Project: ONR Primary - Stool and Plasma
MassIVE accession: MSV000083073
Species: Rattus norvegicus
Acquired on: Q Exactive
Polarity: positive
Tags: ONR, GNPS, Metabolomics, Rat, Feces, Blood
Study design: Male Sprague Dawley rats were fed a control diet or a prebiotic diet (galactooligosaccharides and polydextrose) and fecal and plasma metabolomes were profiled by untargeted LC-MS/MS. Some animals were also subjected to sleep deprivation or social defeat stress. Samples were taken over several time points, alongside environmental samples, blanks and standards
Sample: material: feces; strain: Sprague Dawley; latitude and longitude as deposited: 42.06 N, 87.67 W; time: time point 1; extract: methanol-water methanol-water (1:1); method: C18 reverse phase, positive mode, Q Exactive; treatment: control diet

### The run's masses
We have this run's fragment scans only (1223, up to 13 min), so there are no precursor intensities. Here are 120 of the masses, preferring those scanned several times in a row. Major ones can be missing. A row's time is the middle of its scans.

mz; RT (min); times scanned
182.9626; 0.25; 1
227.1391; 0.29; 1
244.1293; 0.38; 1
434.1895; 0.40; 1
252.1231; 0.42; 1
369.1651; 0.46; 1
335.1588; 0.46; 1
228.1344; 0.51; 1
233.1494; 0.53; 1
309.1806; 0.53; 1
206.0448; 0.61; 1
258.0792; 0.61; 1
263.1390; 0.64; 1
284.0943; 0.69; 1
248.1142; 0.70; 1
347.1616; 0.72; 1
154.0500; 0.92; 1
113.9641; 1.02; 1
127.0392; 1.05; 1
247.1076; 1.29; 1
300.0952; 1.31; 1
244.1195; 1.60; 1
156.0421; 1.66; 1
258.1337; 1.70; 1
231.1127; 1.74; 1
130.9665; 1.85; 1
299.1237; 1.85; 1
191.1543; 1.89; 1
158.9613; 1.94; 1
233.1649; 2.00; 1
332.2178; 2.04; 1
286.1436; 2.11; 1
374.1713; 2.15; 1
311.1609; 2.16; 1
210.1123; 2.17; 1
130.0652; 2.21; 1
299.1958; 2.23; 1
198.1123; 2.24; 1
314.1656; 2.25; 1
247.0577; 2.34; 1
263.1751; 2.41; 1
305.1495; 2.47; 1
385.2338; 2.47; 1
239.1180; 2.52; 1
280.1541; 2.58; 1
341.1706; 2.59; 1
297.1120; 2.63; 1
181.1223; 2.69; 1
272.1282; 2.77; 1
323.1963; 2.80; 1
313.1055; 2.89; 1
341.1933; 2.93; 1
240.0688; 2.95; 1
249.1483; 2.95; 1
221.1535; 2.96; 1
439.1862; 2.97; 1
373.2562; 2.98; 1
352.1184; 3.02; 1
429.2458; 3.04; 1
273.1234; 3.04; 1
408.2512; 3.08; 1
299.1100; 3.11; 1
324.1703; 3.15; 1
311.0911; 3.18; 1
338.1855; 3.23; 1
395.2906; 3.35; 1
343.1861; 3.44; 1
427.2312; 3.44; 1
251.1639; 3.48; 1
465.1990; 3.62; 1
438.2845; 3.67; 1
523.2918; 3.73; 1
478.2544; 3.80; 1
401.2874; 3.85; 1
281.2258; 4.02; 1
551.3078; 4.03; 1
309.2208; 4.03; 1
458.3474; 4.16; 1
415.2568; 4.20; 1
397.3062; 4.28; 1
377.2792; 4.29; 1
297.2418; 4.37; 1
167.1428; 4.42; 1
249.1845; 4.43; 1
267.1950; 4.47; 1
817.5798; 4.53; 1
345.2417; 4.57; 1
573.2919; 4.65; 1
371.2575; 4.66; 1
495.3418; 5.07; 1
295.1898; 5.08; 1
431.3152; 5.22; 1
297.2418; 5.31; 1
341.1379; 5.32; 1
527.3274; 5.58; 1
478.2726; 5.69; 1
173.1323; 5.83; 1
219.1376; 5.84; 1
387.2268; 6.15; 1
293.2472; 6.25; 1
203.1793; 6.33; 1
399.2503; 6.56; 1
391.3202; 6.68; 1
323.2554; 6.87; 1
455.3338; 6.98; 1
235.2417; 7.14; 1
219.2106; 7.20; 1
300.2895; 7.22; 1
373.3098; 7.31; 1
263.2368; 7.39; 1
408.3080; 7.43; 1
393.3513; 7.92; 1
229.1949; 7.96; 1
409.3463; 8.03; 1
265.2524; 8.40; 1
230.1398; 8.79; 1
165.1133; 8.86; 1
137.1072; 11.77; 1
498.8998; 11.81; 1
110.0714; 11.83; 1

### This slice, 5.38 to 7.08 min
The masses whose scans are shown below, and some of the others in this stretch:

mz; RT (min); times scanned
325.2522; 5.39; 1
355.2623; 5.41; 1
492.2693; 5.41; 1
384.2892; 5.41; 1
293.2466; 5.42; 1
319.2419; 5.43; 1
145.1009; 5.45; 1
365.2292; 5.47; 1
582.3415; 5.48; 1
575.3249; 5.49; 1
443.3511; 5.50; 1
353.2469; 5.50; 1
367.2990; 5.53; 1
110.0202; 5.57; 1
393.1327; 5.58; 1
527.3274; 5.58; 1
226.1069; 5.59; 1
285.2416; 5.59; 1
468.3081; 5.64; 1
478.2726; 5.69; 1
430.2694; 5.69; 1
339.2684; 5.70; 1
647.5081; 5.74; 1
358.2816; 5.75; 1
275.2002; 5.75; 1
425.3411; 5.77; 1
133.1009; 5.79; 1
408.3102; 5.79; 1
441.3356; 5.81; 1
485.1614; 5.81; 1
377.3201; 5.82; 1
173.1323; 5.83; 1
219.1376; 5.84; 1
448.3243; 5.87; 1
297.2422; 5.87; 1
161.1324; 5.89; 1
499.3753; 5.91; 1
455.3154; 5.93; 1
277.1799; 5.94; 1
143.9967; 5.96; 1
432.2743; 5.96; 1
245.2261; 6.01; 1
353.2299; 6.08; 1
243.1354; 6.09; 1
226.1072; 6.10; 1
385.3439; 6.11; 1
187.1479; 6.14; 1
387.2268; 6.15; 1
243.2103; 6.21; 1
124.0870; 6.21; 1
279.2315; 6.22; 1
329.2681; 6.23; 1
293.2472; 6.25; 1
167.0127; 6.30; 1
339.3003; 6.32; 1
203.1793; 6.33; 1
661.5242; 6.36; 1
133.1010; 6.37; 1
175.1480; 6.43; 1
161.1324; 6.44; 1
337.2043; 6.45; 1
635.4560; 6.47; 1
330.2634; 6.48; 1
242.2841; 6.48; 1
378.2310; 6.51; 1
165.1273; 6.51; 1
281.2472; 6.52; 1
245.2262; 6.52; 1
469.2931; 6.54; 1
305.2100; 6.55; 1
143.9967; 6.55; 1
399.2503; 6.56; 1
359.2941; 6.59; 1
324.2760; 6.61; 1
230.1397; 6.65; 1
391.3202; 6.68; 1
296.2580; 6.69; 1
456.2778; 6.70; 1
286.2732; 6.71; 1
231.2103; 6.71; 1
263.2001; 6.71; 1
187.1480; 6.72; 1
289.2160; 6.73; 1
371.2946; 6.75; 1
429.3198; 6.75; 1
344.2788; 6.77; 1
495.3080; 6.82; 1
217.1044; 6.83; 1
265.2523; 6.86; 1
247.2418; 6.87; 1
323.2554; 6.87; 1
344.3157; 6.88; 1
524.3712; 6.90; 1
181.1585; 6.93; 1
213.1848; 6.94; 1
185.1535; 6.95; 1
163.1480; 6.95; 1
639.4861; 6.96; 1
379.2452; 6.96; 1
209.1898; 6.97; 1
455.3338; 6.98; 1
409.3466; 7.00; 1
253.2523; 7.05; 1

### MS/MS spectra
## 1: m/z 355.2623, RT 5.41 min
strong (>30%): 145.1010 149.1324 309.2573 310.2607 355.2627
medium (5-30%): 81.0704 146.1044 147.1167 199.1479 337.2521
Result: [M+H-2H2O]+ of C24H38O4, probably 12-Ketolithocholic acid, CC(CCC(=O)O)C1CCC2C3CCC4CC(O)CCC4(C)C3CC(=O)C12C.
Structure candidates for C24H38O4 [M+H-2H2O]+, most likely first:
- 12-Ketolithocholic acid, CC(CCC(=O)O)C1CCC2C3CCC4CC(O)CCC4(C)C3CC(=O)C12C (71%)
- not listed (29%)
Assigned peaks:
- 81.0704 C6H9+
- 145.1010 C11H13+
- 147.1167 C11H15+
- 149.1324 C11H17+
- 199.1479 C15H19+
- 309.2573 C23H33+
- 337.2521 C24H33O+
- 355.2627 C24H35O2+ precursor

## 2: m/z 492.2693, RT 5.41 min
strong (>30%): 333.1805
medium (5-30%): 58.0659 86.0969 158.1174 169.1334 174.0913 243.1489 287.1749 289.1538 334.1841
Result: Ion formula probably C25H38N3O7+.
Assigned peaks:
- 58.0659 C3H8N+
- 86.0969 C5H12N+
- 158.1174 C8H16NO2+
- 169.1334 C9H17N2O+
- 174.0913 C11H12NO+
- 243.1489 C15H19N2O+
- 287.1749 C17H23N2O2+
- 333.1805 C18H25N2O4+

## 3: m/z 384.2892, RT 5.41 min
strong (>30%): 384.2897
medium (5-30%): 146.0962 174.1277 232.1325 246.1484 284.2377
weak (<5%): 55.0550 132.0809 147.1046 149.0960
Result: The ion is C25H38NO2+.
Assigned peaks:
- 55.0550 C4H7+
- 132.0809 C9H10N+
- 146.0962 C10H12N+
- 147.1046 C10H13N+•
- 149.0960 C10H13O+
- 174.1277 C12H16N+
- 246.1484 C15H20NO2+
- 284.2377 C20H30N+
- 384.2897 C25H38NO2+ precursor

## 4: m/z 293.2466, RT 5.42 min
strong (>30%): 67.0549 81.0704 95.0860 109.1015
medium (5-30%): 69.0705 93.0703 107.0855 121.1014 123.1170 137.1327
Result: A weak lead: FA 18:3 methyl ester, C19H32O2, [M+H]+.
Assigned peaks:
- 67.0549 C5H7+
- 69.0705 C5H9+
- 81.0704 C6H9+
- 93.0703 C7H9+
- 95.0860 C7H11+
- 107.0855 C8H11+
- 109.1015 C8H13+
- 121.1014 C9H13+
- 123.1170 C9H15+
- 137.1327 C10H17+

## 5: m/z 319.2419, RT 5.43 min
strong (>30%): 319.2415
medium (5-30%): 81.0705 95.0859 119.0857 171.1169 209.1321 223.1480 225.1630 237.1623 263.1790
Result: The ion is C24H31+.
Assigned peaks:
- 81.0705 C6H9+
- 95.0859 C7H11+
- 119.0857 C9H11+
- 171.1169 C13H15+
- 209.1321 C16H17+
- 223.1480 C17H19+
- 263.1790 C20H23+
- 319.2415 C24H31+ precursor

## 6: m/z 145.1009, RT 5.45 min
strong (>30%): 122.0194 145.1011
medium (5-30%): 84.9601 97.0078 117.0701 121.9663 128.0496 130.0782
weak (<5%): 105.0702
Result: Ion formula probably C11H13+. Possibly formed in the source. Some main peaks are unassigned, so the spectrum may be mixed.

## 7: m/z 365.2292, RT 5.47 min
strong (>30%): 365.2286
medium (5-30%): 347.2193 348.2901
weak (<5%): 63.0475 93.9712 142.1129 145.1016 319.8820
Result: Ion formula probably C19H34NaO5+.
Assigned peaks:
- 145.1016 C11H13+
- 347.2193 C19H32NaO4+
- 365.2286 C19H34NaO5+ precursor

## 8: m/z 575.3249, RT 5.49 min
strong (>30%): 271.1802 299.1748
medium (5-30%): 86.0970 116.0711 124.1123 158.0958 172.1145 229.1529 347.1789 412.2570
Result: Low-mass fragments fit 124.1123 C8H14N+, 116.0711 C5H10NO2+, 86.0970 C5H12N+. No confident formula. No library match.

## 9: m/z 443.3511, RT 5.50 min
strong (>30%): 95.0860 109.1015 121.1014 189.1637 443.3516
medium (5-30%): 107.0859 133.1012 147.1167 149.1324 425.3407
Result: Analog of Soyaspongenol C (CC1(C)C=CC2(C)CCC3(C)C(=CCC4C5(C)CCC(O)C(C)(CO)C5CCC43C)C2C1); mass difference +1.9793, +O -CH2. Likely C29H46O3, observed as [M+H]+. Treat the relationship as a lead only.
Assigned peaks:
- 95.0860 C7H11+
- 107.0859 C8H11+
- 109.1015 C8H13+
- 121.1014 C9H13+
- 133.1012 C10H13+
- 147.1167 C11H15+
- 149.1324 C11H17+
- 189.1637 C14H21+
- 425.3407 C29H45O2+
- 443.3516 C29H47O3+ precursor

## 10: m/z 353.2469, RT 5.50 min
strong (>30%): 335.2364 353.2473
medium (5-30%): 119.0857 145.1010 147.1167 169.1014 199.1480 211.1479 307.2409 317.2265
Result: Likely formula C24H36O4 ([M+H-2H2O]+, ion C24H33O2+).
Structure candidates, most likely first:
- 3,12-Diketocholanic acid, CC(CCC(=O)O)C1CCC2C3CCC4CC(=O)CCC4(C)C3CC(=O)C12C as [M+H-2H2O]+ (46%)
- 3-Oxo-5beta-chola-8(14),11-dien-24-oic Acid, CC(CCC(=O)O)C1CCC2=C3CCC4CC(=O)CCC4(C)C3C=CC21C as [M+H-H2O]+ (6%)
- 7,12-Dioxo-5beta-cholan-24-oic acid, CC(CCC(=O)O)C1CCC2C3C(=O)CC4CCCCC4(C)C3CC(=O)C12C as [M+H-2H2O]+ (3%)
- not listed (45%)
Assigned peaks:
- 119.0857 C9H11+
- 145.1010 C11H13+
- 147.1167 C11H15+
- 169.1014 C13H13+
- 199.1480 C15H19+
- 211.1479 C16H19+
- 317.2265 C24H29+
- 335.2364 C24H31O+
- 353.2473 C24H33O2+ precursor

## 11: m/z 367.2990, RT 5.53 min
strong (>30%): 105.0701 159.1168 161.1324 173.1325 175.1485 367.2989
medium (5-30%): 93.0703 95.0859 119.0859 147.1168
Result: The ion is C26H39O+.
Assigned peaks:
- 93.0703 C7H9+
- 95.0859 C7H11+
- 105.0701 C8H9+
- 119.0859 C9H11+
- 147.1168 C11H15+
- 159.1168 C12H15+
- 161.1324 C12H17+
- 173.1325 C13H17+
- 175.1485 C13H19+
- 367.2989 C26H39O+ precursor

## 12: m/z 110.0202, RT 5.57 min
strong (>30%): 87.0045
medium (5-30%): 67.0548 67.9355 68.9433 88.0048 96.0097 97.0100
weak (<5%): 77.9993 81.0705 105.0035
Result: Likely inorganic or metal-containing ion. A better scan would help confirm this.

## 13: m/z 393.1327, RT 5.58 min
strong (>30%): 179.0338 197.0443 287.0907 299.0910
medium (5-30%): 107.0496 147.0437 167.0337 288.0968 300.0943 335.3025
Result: Likely formula C23H20O6 ([M+H]+, ion C23H21O6+).
Structure candidates for C23H20O6 [M+H]+, most likely first:
- COc1cc(O)c(Cc2ccccc2O)c(O)c1C(=O)C=Cc1ccc(O)cc1 (17%)
- methylphelligrin A, COc1cc2c(c(O)c1Cc1ccccc1O)C(=O)CC(c1ccc(O)cc1)O2 (14%)
- Methylphelligrin B, COc1cc(O)c2c(c1Cc1ccccc1O)OC(c1ccc(O)cc1)CC2=O (11%)
- COc1cc(O)c(Cc2ccccc2O)c2c1C(=O)CC(c1ccc(O)cc1)O2 (in silico) (10%)
- not listed (48%)
Assigned peaks:
- 107.0496 C7H7O+
- 147.0437 C9H7O2+
- 167.0337 C8H7O4+
- 179.0338 C9H7O4+
- 197.0443 C9H9O5+
- 287.0907 C16H15O5+
- 299.0910 C17H15O5+

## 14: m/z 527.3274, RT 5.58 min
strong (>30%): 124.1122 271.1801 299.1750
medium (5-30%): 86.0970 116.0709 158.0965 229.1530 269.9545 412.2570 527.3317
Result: Low-mass fragments fit 158.0965 C11H12N+, 124.1122 C8H14N+, 116.0709 C5H10NO2+, 86.0970 C5H12N+. No confident formula. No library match.

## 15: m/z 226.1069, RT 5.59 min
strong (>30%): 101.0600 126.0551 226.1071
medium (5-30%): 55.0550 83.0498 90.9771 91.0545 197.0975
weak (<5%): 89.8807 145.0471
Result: Ion formula probably C11H16NO4+.
Structure candidates for C11H15NO4 [M+H]+, most likely first:
- 5-(3-hydroxy-2-methyl-4-oxo-1-pyridinyl)pentanoic acid, Cc1c(O)c(=O)ccn1CCCCC(=O)O (19%)
- not listed (81%)
Assigned peaks:
- 55.0550 C4H7+
- 83.0498 C5H7O+
- 91.0545 C7H7+
- 101.0600 C5H9O2+
- 126.0551 C6H8NO2+
- 226.1071 C11H16NO4+ precursor

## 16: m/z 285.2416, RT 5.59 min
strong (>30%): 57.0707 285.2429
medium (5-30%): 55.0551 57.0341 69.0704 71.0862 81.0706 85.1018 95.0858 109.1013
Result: The ion is C17H33O3+. Class: Glycerolipids.
Assigned peaks:
- 55.0551 C4H7+
- 57.0341 C3H5O+
- 57.0707 C4H9+
- 69.0704 C5H9+
- 71.0862 C5H11+
- 81.0706 C6H9+
- 85.1018 C6H13+
- 95.0858 C7H11+
- 109.1013 C8H13+
- 285.2429 C17H33O3+ precursor

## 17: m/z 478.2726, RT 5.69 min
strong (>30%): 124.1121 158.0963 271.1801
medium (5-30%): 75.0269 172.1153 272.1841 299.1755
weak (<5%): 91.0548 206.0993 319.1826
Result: Low-mass fragments fit 158.0963 C11H12N+, 124.1121 C8H14N+. Candidate ion formulas, none certain: C25H40N3O4S+ 0.36. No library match.

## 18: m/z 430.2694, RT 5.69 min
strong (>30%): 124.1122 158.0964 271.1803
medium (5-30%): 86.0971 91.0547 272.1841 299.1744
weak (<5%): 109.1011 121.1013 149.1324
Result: Candidate ion formulas, none certain: C24H36N3O4+ 0.52. The first would be C24H35N3O4 as [M+H]+. Under C24H36N3O4+: fragments: 271.1803 C17H23N2O+, 158.0964 C11H12N+, 124.1122 C8H14N+, 121.1013 C9H13+, 91.0547 C7H7+, 86.0971 C5H12N+. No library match.

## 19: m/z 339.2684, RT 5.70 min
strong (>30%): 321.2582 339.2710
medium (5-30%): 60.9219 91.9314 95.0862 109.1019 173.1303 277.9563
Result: Neutral losses: H2O to 321.2582. Candidate ion formulas, none certain: C24H35O+ 0.95. Under C24H35O+: assigned product ions: 321.2582 C24H33+, 109.1019 C8H13+, 95.0862 C7H11+. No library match.

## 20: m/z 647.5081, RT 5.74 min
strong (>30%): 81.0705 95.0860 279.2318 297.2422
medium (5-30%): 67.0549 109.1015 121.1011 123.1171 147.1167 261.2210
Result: Candidate ion formulas, none certain: C36H71O9+ 0.84. The first would be C36H70O9 as [M+H]+. Under C36H71O9+: assigned ions: 297.2422 C18H33O3+, 279.2318 C18H31O2+, 261.2210 C18H29O+, 147.1167 C11H15+, 123.1171 C9H15+, 121.1011 C9H13+, 109.1015 C8H13+, 95.0860 C7H11+, 81.0705 C6H9+, 67.0549 C5H7+. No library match.

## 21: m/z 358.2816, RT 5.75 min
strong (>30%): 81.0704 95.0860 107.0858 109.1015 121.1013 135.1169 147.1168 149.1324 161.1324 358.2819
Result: Low-mass fragments fit 161.1324 C12H17+, 149.1324 C11H17+, 147.1168 C11H15+, 135.1169 C10H15+, 121.1013 C9H13+, 109.1015 C8H13+, 107.0858 C8H11+, 95.0860 C7H11+, 81.0704 C6H9+. No confident formula. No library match.

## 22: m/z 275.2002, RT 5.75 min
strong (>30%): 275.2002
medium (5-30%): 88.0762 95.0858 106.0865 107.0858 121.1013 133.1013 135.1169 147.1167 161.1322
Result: Low-mass fragments fit 161.1322 C12H17+, 147.1167 C11H15+, 135.1169 C10H15+, 133.1013 C10H13+, 121.1013 C9H13+, 107.0858 C8H11+, 95.0858 C7H11+. No confident formula. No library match.

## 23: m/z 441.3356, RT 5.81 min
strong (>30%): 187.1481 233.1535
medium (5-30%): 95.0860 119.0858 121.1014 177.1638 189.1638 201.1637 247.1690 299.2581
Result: Level 3: related to the [M+H]+ ion of 3-Hydroxy-11-ursen-28,13-olide, CC1CCC23CCC4(C)C5(C)CCC6C(C)(C)C(O)CCC6(C)C5C=CC4(OC2=O)C3C1C, with -CH2 (-14.0157 Da). Formula C29H44O3, [M+H]+. The scaffold is a hypothesis.
Assigned peaks:
- 95.0860 C7H11+
- 119.0858 C9H11+
- 121.1014 C9H13+
- 177.1638 C13H21+
- 187.1481 C14H19+
- 189.1638 C14H21+
- 201.1637 C15H21+
- 233.1535 C15H21O2+
- 247.1690 C16H23O2+

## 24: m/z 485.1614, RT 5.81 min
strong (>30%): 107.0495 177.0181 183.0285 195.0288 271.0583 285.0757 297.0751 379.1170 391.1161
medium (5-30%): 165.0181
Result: Likely formula C29H24O7 ([M+H]+, ion C29H25O7+).
Assigned peaks:
- 107.0495 C7H7O+
- 165.0181 C8H5O4+
- 177.0181 C9H5O4+
- 183.0285 C8H7O5+
- 195.0288 C9H7O5+
- 285.0757 C16H13O5+
- 297.0751 C17H13O5+
- 379.1170 C22H19O6+

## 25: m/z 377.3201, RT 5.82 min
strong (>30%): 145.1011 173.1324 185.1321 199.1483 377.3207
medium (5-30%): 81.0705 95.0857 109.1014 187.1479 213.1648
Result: Ion formula probably C28H41+.
Assigned peaks:
- 81.0705 C6H9+
- 95.0857 C7H11+
- 109.1014 C8H13+
- 145.1011 C11H13+
- 173.1324 C13H17+
- 185.1321 C14H17+
- 187.1479 C14H19+
- 199.1483 C15H19+
- 213.1648 C16H21+
- 377.3207 C28H41+ precursor

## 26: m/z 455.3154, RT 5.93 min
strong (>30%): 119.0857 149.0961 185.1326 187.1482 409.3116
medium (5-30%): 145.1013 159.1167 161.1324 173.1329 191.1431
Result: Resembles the [M+H-H2O]+ spectrum of Asiatic Acid (CC1CCC2(C(=O)O)CCC3(C)C(=CCC4C5(C)CC(O)C(O)C(C)(CO)C5CCC43C)C2C1C, m/z 471.3469); the precursor differs by -CH4. That gives C29H43O4+. The link is tentative.
Assigned peaks:
- 119.0857 C9H11+
- 145.1013 C11H13+
- 159.1167 C12H15+
- 161.1324 C12H17+
- 173.1329 C13H17+
- 185.1326 C14H17+
- 187.1482 C14H19+
- 191.1431 C13H19O+
- 409.3116 C28H41O2+

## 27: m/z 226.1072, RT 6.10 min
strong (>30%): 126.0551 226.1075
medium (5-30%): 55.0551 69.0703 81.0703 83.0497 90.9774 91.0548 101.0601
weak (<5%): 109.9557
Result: Ion formula probably C11H16NO4+.
Structure candidates for C11H15NO4 [M+H]+, most likely first:
- 5-(3-hydroxy-2-methyl-4-oxo-1-pyridinyl)pentanoic acid, Cc1c(O)c(=O)ccn1CCCCC(=O)O (18%)
- not listed (82%)
Assigned peaks:
- 55.0551 C4H7+
- 69.0703 C5H9+
- 81.0703 C6H9+
- 83.0497 C5H7O+
- 91.0548 C7H7+
- 101.0601 C5H9O2+
- 126.0551 C6H8NO2+
- 226.1075 C11H16NO4+ precursor

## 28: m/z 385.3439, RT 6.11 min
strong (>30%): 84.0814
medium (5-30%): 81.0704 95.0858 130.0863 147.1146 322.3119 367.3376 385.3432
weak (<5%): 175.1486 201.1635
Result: Likely formula C22H44N2O3 ([M+H]+, ion C22H45N2O3+). Class: Carboxylic acids and derivatives.
Structure candidates for C22H44N2O3 [M+H]+, most likely first:
- 2-amino-6-(hexadecanoylamino)hexanoic acid, CCCCCCCCCCCCCCCC(=O)NCCCCC(N)C(=O)O (18%)
- Lys-C16:0, CCCCCCCCCCCCCCCC(=O)NC(CCCCN)C(=O)O (12%)
- not listed (70%)
Assigned peaks:
- 81.0704 C6H9+
- 84.0814 C5H10N+
- 95.0858 C7H11+
- 130.0863 C6H12NO2+
- 201.1635 C15H21+
- 322.3119 C21H40NO+
- 385.3432 C22H45N2O3+ precursor

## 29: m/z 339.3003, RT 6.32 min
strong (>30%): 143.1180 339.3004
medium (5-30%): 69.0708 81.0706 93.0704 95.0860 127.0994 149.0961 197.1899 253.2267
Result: Ion formula probably C20H39N2O2+.
Assigned peaks:
- 69.0708 C5H9+
- 81.0706 C6H9+
- 93.0704 C7H9+
- 95.0860 C7H11+
- 143.1180 C7H15N2O+
- 149.0961 C10H13O+
- 197.1899 C13H25O+
- 339.3004 C20H39N2O2+ precursor

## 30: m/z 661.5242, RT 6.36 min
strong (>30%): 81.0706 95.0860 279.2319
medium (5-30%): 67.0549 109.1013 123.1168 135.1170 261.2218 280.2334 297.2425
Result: Low-mass fragments fit 135.1170 C10H15+, 123.1168 C9H15+, 109.1013 C8H13+, 95.0860 C7H11+, 81.0706 C6H9+, 67.0549 C5H7+. No confident formula. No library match.

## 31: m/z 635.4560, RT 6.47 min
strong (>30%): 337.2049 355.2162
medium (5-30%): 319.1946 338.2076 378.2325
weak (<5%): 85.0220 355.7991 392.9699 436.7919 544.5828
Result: Candidate ion formulas, none certain: C43H59N2O2+ 0.21. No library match.

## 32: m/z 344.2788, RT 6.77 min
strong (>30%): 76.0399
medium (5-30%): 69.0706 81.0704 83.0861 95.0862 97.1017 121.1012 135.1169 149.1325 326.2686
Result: The ion is C19H38NO4+. Class: Carboxylic acids and derivatives.
Assigned peaks:
- 69.0706 C5H9+
- 76.0399 C2H6NO2+
- 81.0704 C6H9+
- 83.0861 C6H11+
- 95.0862 C7H11+
- 97.1017 C7H13+
- 121.1012 C9H13+
- 135.1169 C10H15+
- 149.1325 C11H17+
- 326.2686 C19H36NO3+

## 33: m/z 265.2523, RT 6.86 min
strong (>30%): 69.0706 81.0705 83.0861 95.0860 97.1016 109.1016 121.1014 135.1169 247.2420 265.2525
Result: [M+H-H2O]+ of FA 18:1, C18H34O2; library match, given at the level the spectrum supports.
Assigned peaks:
- 69.0706 C5H9+
- 81.0705 C6H9+
- 83.0861 C6H11+
- 95.0860 C7H11+
- 97.1016 C7H13+
- 109.1016 C8H13+
- 121.1014 C9H13+
- 135.1169 C10H15+
- 247.2420 C18H31+
- 265.2525 C18H33O+ precursor

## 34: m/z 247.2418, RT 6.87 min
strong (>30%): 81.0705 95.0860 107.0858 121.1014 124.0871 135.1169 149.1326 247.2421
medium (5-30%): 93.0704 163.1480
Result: Elutes with scan 33, and the two masses fit one molecule, C18H34O2, as [M+H-H2O]+ there and [M+H-2H2O]+ here. The ion is then C18H31+.
Assigned peaks:
- 81.0705 C6H9+
- 93.0704 C7H9+
- 95.0860 C7H11+
- 107.0858 C8H11+
- 121.1014 C9H13+
- 135.1169 C10H15+
- 149.1326 C11H17+
- 163.1480 C12H19+
- 247.2421 C18H31+ precursor

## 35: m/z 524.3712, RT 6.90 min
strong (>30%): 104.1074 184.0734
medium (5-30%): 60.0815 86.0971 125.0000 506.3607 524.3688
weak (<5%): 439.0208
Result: Level 3: LPC 18:0 | C26H54NO7P | [M+H]+.
Assigned peaks:
- 60.0815 C3H10N+
- 86.0971 C5H12N+
- 104.1074 C5H14NO+
- 125.0000 C2H6O4P+
- 184.0734 C5H15NO4P+
- 506.3607 C26H53NO6P+
- 524.3688 C26H55NO7P+ precursor

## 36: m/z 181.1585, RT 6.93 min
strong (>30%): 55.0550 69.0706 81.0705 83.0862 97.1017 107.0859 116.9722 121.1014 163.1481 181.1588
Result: The ion is C12H21O+.
Assigned peaks:
- 55.0550 C4H7+
- 69.0706 C5H9+
- 81.0705 C6H9+
- 83.0862 C6H11+
- 97.1017 C7H13+
- 107.0859 C8H11+
- 121.1014 C9H13+
- 163.1481 C12H19+
- 181.1588 C12H21O+ precursor

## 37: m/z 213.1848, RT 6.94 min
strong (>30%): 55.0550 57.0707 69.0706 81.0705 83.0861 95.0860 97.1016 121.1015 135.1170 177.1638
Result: The ion is C13H25O2+.
Structure candidates, most likely first:
- 13-Hydroxytridecanoic acid, O=C(O)CCCCCCCCCCCCO as [M+H-H2O]+ (4%)
- delta-Tridecalactone, CCCCCCCCC1CCCC(=O)O1 as [M+H]+ (4%)
- 8-hydroxytridecanoic acid, CCCCCC(O)CCCCCCC(=O)O as [M+H-H2O]+ (3%)
- not listed (89%)
Assigned peaks:
- 55.0550 C4H7+
- 57.0707 C4H9+
- 69.0706 C5H9+
- 81.0705 C6H9+
- 83.0861 C6H11+
- 95.0860 C7H11+
- 97.1016 C7H13+
- 135.1170 C10H15+
- 177.1638 C13H21+

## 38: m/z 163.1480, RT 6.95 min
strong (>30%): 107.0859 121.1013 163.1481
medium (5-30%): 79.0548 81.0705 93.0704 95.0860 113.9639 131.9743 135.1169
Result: The ion is C12H19+.
Assigned peaks:
- 79.0548 C6H7+
- 81.0705 C6H9+
- 93.0704 C7H9+
- 95.0860 C7H11+
- 107.0859 C8H11+
- 121.1013 C9H13+
- 135.1169 C10H15+
- 163.1481 C12H19+ precursor

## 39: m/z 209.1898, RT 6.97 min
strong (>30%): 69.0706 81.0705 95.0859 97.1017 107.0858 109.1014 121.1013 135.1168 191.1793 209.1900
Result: The ion is C14H25O+. Class: Fatty Acyls.
Assigned peaks:
- 69.0706 C5H9+
- 81.0705 C6H9+
- 95.0859 C7H11+
- 97.1017 C7H13+
- 107.0858 C8H11+
- 109.1014 C8H13+
- 121.1013 C9H13+
- 135.1168 C10H15+
- 191.1793 C14H23+
- 209.1900 C14H25O+ precursor

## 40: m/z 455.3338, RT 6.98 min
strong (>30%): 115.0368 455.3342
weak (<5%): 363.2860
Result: Likely formula C24H48O6 ([M+Na]+, ion C24H48NaO6+). Class: Fatty Acyls.
Assigned peaks:
- 115.0368 C3H8NaO3+
- 455.3342 C24H48NaO6+ precursor

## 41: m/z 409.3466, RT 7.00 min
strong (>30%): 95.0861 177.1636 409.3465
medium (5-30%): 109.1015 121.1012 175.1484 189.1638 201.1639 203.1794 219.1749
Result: The ion is C29H45O+.
Assigned peaks:
- 95.0861 C7H11+
- 109.1015 C8H13+
- 121.1012 C9H13+
- 175.1484 C13H19+
- 177.1636 C13H21+
- 189.1638 C14H21+
- 201.1639 C15H21+
- 203.1794 C15H23+
- 219.1749 C15H23O+
- 409.3465 C29H45O+ precursor

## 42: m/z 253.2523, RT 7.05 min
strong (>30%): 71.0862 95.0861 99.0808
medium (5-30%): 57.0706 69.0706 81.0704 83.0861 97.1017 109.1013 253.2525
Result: The ion is C17H33O+.
Assigned peaks:
- 57.0706 C4H9+
- 69.0706 C5H9+
- 71.0862 C5H11+
- 81.0704 C6H9+
- 83.0861 C6H11+
- 95.0861 C7H11+
- 97.1017 C7H13+
- 99.0808 C6H11O+
- 109.1013 C8H13+
- 253.2525 C17H33O+ precursor

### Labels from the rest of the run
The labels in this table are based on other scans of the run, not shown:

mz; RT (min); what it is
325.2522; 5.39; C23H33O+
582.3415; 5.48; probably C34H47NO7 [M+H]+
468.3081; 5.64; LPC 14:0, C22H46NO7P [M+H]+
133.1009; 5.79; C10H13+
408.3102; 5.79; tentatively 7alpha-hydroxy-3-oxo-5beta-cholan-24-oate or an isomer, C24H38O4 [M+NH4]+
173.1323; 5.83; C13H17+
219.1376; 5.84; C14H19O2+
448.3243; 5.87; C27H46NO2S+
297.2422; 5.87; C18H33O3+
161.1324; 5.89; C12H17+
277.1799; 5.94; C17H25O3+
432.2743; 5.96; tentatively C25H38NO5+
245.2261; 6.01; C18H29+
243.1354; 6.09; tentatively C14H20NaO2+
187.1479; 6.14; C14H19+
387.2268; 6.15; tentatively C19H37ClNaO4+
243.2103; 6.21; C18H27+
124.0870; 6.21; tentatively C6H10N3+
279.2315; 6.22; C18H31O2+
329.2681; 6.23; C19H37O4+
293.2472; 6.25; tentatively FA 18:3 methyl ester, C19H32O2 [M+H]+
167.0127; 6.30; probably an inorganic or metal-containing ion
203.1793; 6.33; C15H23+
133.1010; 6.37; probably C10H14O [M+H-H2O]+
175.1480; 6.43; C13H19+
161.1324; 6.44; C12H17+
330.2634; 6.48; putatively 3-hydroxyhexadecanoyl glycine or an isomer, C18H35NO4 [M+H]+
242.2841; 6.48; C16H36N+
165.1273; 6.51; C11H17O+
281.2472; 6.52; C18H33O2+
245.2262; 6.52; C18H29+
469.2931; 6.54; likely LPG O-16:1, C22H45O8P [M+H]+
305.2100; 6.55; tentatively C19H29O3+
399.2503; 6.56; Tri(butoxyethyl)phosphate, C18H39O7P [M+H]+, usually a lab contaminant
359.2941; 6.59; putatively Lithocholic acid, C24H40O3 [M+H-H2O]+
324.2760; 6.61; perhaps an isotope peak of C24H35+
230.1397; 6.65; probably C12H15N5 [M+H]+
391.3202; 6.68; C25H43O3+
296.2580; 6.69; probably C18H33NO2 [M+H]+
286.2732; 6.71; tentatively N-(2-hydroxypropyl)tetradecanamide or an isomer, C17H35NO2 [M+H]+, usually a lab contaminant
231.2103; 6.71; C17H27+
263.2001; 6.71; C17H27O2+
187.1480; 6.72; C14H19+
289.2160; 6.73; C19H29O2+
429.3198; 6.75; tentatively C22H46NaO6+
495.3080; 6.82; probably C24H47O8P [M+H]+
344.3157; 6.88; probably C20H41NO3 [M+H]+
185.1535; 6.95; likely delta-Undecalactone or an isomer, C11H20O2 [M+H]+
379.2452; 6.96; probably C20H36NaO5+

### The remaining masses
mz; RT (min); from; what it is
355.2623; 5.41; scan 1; likely 12-Ketolithocholic acid, C24H38O4 [M+H-2H2O]+
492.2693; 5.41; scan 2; tentatively C25H38N3O7+
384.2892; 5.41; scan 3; C25H38NO2+
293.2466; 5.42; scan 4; tentatively FA 18:3 methyl ester, C19H32O2 [M+H]+
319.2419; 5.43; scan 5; C24H31+
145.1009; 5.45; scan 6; tentatively C11H13+ (the spectrum may be mixed)
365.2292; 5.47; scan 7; tentatively C19H34NaO5+
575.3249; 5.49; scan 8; unlabelled
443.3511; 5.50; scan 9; probably C29H46O3 [M+H]+
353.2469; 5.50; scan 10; probably C24H36O4 [M+H-2H2O]+
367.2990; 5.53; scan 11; C26H39O+
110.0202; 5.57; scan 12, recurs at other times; probably an inorganic or metal-containing ion (perhaps background, or a peak's tail)
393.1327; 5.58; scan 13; probably C23H20O6 [M+H]+
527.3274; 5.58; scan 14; unlabelled
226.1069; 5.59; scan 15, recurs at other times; tentatively C11H16NO4+ (perhaps background, or a peak's tail)
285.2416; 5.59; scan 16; C17H33O3+
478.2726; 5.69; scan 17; unlabelled
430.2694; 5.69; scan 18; unlabelled
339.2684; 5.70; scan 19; unlabelled
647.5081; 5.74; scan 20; unlabelled
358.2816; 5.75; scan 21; unlabelled
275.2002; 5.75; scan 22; unlabelled
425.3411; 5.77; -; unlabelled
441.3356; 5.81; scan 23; probably C29H44O3 [M+H]+
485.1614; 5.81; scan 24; probably C29H24O7 [M+H]+
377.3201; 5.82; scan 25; tentatively C28H41+
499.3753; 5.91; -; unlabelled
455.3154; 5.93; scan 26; C29H43O4+
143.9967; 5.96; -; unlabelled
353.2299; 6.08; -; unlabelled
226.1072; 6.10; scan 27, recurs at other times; tentatively C11H16NO4+ (perhaps background, or a peak's tail)
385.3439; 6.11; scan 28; probably C22H44N2O3 [M+H]+
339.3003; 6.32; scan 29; tentatively C20H39N2O2+
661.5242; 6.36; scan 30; unlabelled
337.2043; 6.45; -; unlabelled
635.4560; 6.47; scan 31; unlabelled
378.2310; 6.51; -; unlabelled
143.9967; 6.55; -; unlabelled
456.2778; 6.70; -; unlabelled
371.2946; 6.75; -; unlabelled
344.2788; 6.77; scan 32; C19H38NO4+
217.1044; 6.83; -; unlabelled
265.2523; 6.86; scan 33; putatively FA 18:1, C18H34O2 [M+H-H2O]+
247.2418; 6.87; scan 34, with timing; probably [M+H-2H2O]+ of the molecule that gives 265.2523 (putatively FA 18:1)
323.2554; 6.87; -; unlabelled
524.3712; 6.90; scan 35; LPC 18:0, C26H54NO7P [M+H]+
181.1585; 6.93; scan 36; C12H21O+
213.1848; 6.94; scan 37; C13H25O2+
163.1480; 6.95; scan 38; C12H19+
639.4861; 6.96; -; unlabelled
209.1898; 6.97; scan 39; C14H25O+
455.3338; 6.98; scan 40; probably C24H48O6 [M+Na]+
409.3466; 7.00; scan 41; C29H45O+
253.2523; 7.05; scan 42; C17H33O+

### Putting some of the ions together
- At 6.86 min, 2 masses probably come from one molecule, putatively FA 18:1 (C18H34O2): 265.2523 [M+H-H2O]+ and 247.2418 [M+H-2H2O]+.